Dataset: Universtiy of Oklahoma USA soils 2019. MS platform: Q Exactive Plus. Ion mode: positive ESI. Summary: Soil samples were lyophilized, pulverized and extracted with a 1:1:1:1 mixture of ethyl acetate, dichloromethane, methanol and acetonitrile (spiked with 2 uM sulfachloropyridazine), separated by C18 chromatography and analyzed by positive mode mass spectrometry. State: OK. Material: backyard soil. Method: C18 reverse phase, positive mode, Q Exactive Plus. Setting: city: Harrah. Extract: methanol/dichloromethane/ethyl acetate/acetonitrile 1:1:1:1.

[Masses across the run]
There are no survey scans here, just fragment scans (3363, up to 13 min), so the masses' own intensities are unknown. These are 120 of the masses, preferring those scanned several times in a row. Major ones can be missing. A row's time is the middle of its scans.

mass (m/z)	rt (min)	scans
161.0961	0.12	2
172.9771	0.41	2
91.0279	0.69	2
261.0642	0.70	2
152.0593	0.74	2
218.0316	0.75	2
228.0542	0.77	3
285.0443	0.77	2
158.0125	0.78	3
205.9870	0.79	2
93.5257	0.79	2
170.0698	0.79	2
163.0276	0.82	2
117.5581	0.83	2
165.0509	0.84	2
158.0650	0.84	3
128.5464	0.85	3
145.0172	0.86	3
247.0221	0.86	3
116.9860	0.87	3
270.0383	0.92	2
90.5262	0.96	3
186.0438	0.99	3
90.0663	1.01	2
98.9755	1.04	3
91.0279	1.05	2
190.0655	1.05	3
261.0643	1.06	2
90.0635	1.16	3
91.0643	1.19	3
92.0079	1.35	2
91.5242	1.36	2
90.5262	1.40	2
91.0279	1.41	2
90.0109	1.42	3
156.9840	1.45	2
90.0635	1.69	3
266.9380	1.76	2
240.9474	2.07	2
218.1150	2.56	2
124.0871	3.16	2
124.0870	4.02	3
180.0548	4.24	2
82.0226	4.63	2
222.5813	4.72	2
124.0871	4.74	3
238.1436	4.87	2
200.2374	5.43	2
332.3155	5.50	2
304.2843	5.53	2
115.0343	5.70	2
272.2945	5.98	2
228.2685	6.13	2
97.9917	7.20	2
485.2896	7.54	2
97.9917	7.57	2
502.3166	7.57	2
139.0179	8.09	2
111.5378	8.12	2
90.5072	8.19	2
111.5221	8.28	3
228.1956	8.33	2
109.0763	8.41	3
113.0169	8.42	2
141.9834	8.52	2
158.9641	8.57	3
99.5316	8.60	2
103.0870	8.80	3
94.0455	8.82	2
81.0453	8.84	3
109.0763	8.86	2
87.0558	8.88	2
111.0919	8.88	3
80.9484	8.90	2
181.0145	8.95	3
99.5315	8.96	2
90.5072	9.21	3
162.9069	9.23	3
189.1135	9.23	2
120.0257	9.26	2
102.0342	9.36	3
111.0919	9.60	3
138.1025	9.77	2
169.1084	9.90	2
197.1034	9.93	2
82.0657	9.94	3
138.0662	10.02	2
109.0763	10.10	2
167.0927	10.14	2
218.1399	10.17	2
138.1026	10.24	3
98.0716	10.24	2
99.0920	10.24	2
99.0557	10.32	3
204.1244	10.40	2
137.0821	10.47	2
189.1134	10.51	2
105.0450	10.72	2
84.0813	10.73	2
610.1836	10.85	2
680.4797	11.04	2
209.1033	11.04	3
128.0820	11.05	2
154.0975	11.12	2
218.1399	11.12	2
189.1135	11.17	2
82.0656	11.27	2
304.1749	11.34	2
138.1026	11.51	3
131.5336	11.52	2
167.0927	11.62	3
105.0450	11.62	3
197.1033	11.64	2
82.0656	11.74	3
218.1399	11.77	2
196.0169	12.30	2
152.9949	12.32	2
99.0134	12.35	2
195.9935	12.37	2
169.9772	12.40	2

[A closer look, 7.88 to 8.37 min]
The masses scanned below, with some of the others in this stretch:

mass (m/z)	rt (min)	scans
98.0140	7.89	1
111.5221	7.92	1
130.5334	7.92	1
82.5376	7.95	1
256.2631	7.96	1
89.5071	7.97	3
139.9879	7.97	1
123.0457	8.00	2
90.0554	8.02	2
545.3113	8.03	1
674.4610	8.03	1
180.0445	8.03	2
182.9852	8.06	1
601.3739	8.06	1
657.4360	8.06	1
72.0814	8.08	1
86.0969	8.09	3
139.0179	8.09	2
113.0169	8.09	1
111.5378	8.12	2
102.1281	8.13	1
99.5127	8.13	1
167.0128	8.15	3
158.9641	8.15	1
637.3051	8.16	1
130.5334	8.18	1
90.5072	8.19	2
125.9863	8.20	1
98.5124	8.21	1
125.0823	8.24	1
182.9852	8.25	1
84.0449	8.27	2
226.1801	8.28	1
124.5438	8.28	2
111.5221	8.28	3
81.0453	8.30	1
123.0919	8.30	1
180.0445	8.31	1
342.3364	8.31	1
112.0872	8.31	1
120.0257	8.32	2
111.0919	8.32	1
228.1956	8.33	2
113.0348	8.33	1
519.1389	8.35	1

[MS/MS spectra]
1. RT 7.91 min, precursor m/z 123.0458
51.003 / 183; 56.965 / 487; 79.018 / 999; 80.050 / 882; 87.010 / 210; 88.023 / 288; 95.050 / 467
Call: Low-mass fragments fit 95.050 C6H7O+, 79.018 C5H3O+.

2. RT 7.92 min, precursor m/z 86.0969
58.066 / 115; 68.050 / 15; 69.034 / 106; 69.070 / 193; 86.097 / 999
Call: Likely formula C5H11N ([M+H]+, ion C5H12N+). Estimated probability 0.90.
Annotated peaks: m/z 86.097 precursor; m/z 69.070 C5H9+ (loss of NH3); m/z 58.066 C3H8N+ (loss of C2H4)
Chance of each structure for C5H11N [M+H]+: Piperidine, C1CCNCC1 (0.20); 3-methylbutan-1-imine, CC(C)CC=N (0.10); 2-methylbutan-1-imine, CCC(C)C=N (0.04); something else (0.66)

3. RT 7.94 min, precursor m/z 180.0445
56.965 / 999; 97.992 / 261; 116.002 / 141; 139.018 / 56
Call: Likely calcium adduct ion: CaC6H10N3O+. Estimated probability 0.90.

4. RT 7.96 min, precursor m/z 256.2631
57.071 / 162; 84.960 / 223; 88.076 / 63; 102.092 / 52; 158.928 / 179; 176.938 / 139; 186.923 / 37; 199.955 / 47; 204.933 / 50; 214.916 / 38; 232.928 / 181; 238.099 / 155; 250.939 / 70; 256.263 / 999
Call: Composition C16H34NO+; not identified further.

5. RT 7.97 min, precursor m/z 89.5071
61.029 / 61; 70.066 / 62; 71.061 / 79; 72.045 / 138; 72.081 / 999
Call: No confident match or formula.

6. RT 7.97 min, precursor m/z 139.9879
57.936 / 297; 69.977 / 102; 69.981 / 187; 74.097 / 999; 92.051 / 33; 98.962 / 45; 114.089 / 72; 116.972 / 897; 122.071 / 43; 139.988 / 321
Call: Likely inorganic or metal-containing ion. A better scan would help confirm this. Estimated probability 0.77.

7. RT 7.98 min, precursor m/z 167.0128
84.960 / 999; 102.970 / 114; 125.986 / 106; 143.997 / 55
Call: Likely calcium adduct ion: CaC5H7N2O2+. Estimated probability 0.89.

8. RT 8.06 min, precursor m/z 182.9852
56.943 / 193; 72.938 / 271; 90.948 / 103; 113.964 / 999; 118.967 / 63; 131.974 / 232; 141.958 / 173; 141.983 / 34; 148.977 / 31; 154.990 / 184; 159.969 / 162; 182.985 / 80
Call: Likely inorganic or metal-containing ion. Estimated probability 0.80.

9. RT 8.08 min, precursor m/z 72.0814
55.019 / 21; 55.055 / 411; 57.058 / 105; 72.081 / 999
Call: Ion formula probably C4H10N+. Estimated probability 0.87.
Annotated peaks: m/z 72.081 precursor; m/z 55.055 C4H7+ (loss of NH3)

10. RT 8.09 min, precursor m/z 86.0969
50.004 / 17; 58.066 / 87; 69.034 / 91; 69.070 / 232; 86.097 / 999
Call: Likely formula C5H11N ([M+H]+, ion C5H12N+). Estimated probability 0.90.
Annotated peaks: m/z 86.097 precursor; m/z 69.070 C5H9+ (loss of NH3); m/z 58.066 C3H8N+ (loss of C2H4)
Chance of each structure for C5H11N [M+H]+: Piperidine, C1CCNCC1 (0.20); 3-methylbutan-1-imine, CC(C)CC=N (0.10); 2-methylbutan-1-imine, CCC(C)C=N (0.04); something else (0.66)

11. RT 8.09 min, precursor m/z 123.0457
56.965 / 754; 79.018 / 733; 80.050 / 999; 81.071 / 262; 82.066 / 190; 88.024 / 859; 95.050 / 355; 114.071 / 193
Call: Low-mass fragments fit 79.018 C5H3O+.

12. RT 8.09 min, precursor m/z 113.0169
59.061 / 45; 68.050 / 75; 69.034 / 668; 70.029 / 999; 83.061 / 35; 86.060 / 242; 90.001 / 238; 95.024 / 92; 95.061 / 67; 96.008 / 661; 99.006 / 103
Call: No confident match or formula.

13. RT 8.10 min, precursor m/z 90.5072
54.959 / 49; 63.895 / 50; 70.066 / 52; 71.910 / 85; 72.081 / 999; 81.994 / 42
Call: No confident match or formula.

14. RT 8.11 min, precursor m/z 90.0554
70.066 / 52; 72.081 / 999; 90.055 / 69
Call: Composition C3H8NO2+; not identified further. Some main peaks are unassigned, so the spectrum may be mixed.

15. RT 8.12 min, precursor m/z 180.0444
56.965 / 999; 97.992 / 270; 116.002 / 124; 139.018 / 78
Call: Likely calcium adduct ion: CaC6H10N3O+. Estimated probability 0.90.

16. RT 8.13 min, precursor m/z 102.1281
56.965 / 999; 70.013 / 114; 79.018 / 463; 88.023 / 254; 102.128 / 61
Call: Ion formula probably C6H16N+. This spectrum alone may not be enough to confirm it. Some main peaks are unassigned, so the spectrum may be mixed.

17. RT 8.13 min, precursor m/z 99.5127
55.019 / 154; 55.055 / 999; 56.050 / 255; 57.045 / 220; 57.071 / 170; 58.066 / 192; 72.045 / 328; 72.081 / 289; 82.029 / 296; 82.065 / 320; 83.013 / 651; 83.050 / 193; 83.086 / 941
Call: Unknown.

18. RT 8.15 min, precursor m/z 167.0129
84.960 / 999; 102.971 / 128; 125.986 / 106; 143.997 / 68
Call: Likely calcium adduct ion: CaC5H7N2O2+. Estimated probability 0.89.

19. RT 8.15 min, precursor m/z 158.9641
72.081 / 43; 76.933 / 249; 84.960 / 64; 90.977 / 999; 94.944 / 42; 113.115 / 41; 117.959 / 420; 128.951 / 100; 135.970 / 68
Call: Likely salt cluster ion. Estimated probability 0.80.

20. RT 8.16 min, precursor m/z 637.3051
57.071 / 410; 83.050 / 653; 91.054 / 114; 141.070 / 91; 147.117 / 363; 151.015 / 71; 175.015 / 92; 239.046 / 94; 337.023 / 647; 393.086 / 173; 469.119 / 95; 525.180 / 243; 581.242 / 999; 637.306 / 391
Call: Ion formula probably C33H51O8P2+. Estimated probability 0.66.
Annotated peaks: m/z 637.306 precursor; m/z 581.242 C29H43O8P2+ (loss of C4H8); m/z 525.180 C25H35O8P2+; m/z 469.119 C21H27O8P2+; m/z 393.086 C15H23O8P2+; m/z 175.015 C6H8O4P+; m/z 151.015 C4H8O4P+; m/z 147.117 C11H15+; m/z 141.070 C11H9+; m/z 91.054 C7H7+; m/z 83.050 C5H7O+; m/z 57.071 C4H9+
Chance of each structure for C33H50O8P2 [M+H]+: CC(C)(C)c1ccc(OP2(=O)OCC3(CO2)COP(=O)(Oc2ccc(C(C)(C)C)cc2C(C)(C)C)OC3)c(C(C)(C)C)c1 (0.49); something else (0.51)

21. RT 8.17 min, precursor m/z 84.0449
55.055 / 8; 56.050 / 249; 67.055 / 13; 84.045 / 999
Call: Likely formula C4H5NO ([M+H]+, ion C4H6NO+). Estimated probability 0.80.
Annotated peaks: m/z 84.045 precursor; m/z 56.050 C3H6N+ (loss of CO)

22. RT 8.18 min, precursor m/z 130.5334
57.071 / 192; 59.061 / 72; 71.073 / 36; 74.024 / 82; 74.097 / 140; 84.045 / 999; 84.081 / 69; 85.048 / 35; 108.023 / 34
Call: Not annotated.

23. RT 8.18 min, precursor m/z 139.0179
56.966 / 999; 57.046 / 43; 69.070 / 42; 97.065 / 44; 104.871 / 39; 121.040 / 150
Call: Likely calcium adduct ion: CaC4H7N2O+. A better scan would help confirm this. Estimated probability 0.89.

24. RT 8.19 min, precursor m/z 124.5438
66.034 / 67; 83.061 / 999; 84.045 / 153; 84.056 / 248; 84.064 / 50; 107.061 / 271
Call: Unknown.

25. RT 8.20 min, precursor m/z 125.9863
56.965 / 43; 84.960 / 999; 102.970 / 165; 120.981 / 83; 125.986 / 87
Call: Likely calcium adduct ion: CaC3H4NO2+. Estimated probability 0.65.

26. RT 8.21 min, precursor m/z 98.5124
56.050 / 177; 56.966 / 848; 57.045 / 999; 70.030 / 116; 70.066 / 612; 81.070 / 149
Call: Not annotated.

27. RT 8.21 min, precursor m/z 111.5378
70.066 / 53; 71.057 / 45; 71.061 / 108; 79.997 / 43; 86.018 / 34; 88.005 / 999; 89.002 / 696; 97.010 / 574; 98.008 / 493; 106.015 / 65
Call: Unknown.

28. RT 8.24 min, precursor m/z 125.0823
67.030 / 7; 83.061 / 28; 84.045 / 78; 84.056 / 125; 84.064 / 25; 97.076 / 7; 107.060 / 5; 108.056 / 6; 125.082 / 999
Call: Low-mass fragments fit 97.076 C5H9N2+, 84.045 C4H6NO+, 83.061 C4H7N2+, 67.030 C3H3N2+. Often a marker: 84.045 (glutamate or glutamine fragment); isomers are possible.

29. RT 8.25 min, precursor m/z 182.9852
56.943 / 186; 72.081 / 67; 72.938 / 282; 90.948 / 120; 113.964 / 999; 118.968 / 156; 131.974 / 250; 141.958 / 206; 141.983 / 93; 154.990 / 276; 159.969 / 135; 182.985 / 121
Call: Likely inorganic or metal-containing ion. Estimated probability 0.80.

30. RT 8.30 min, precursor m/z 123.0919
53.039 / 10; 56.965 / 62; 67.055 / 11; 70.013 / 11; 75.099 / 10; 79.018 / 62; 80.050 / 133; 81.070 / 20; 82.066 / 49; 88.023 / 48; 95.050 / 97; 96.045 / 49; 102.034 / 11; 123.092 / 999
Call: Composition C7H11N2+; not identified further. A better scan would help confirm this.

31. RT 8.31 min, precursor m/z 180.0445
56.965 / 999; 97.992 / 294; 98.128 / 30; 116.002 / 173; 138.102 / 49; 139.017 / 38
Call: Likely calcium adduct ion: CaC6H10N3O+. Estimated probability 0.90.

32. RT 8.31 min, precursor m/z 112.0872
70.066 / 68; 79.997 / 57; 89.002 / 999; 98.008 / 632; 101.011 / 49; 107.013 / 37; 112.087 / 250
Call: Likely formula C5H9N3 ([M+H]+, ion C5H10N3+). Some main peaks are unassigned, so the spectrum may be mixed.

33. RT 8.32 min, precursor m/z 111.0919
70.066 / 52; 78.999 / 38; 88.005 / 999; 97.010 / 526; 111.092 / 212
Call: Ion formula probably C6H11N2+. This spectrum alone may not be enough to confirm it. Some main peaks are unassigned, so the spectrum may be mixed.

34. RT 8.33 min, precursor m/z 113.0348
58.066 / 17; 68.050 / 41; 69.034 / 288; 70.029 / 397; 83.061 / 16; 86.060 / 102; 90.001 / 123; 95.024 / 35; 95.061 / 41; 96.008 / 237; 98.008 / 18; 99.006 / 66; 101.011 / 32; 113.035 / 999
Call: Tentatively Uracil, O=c1cc[nH]c(=O)[nH]1 (C4H4N2O2, [M+H]+).

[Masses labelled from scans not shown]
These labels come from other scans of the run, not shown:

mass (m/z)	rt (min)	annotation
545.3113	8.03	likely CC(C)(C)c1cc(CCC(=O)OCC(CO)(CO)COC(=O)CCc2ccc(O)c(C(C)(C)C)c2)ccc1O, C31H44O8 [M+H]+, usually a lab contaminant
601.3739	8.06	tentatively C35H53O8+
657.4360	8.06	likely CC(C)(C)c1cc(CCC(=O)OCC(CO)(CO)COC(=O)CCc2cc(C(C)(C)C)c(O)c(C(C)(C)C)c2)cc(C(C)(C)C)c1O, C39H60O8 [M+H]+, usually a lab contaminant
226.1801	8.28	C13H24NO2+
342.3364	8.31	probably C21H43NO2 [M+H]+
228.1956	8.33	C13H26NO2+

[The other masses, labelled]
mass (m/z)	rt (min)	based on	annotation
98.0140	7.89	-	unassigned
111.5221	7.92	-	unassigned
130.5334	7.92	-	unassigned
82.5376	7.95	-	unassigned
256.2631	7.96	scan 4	probably C16H34NO+
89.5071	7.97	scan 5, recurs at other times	unassigned (perhaps background, or a peak's tail)
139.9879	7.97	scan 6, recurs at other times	probably an inorganic or metal-containing ion (perhaps background, or a peak's tail)
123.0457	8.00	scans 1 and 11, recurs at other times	unassigned (perhaps background, or a peak's tail)
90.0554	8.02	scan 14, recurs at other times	probably C3H8NO2+ (the spectrum may be mixed) (perhaps background, or a peak's tail)
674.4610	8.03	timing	probably [M+NH4]+ of the molecule that gives 657.4360 (C39H60O8), usually a lab contaminant
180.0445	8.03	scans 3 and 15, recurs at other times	probably a calcium adduct ion (perhaps background, or a peak's tail)
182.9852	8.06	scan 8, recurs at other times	probably an inorganic or metal-containing ion (perhaps background, or a peak's tail)
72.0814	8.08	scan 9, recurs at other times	tentatively C4H10N+ (perhaps background, or a peak's tail)
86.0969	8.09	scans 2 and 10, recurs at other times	probably C5H11N [M+H]+ (perhaps background, or a peak's tail)
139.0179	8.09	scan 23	probably a calcium adduct ion
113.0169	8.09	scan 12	unassigned
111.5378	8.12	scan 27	unassigned
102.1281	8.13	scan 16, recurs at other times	tentatively C6H16N+ (the spectrum may be mixed) (perhaps background, or a peak's tail)
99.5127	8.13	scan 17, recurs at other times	unassigned (perhaps background, or a peak's tail)
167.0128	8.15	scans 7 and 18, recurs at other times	probably a calcium adduct ion (perhaps background, or a peak's tail)
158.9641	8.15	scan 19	probably a salt cluster ion
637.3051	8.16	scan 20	tentatively C33H51O8P2+
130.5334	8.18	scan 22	unassigned
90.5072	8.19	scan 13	unassigned
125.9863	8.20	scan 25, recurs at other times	probably a calcium adduct ion (perhaps background, or a peak's tail)
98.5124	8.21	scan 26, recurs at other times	unassigned (perhaps background, or a peak's tail)
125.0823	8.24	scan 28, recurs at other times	unassigned (perhaps background, or a peak's tail)
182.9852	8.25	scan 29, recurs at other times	probably an inorganic or metal-containing ion (perhaps background, or a peak's tail)
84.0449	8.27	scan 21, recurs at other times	probably C4H5NO [M+H]+ (perhaps background, or a peak's tail)
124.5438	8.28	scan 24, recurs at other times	unassigned (perhaps background, or a peak's tail)
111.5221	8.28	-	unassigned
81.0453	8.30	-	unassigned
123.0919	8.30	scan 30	probably C7H11N2+
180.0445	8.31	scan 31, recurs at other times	probably a calcium adduct ion (perhaps background, or a peak's tail)
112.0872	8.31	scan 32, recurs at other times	probably C5H9N3 [M+H]+ (the spectrum may be mixed) (perhaps background, or a peak's tail)
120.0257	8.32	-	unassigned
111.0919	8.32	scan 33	tentatively C6H11N2+ (the spectrum may be mixed)
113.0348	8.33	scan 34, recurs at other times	tentatively Uracil, C4H4N2O2 [M+H]+ (perhaps background, or a peak's tail)
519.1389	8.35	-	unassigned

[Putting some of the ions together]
- At 8.06 min, 2 masses probably come from one molecule, likely CC(C)(C)c1cc(CCC(=O)OCC(CO)(CO)COC(=O)CCc2cc(C(C)(C)C)c(O)c(C(C)(C)C)c2)cc(C(C)(C)C)c1O (C39H60O8), usually a lab contaminant: 657.4360 [M+H]+ and 674.4610 [M+NH4]+.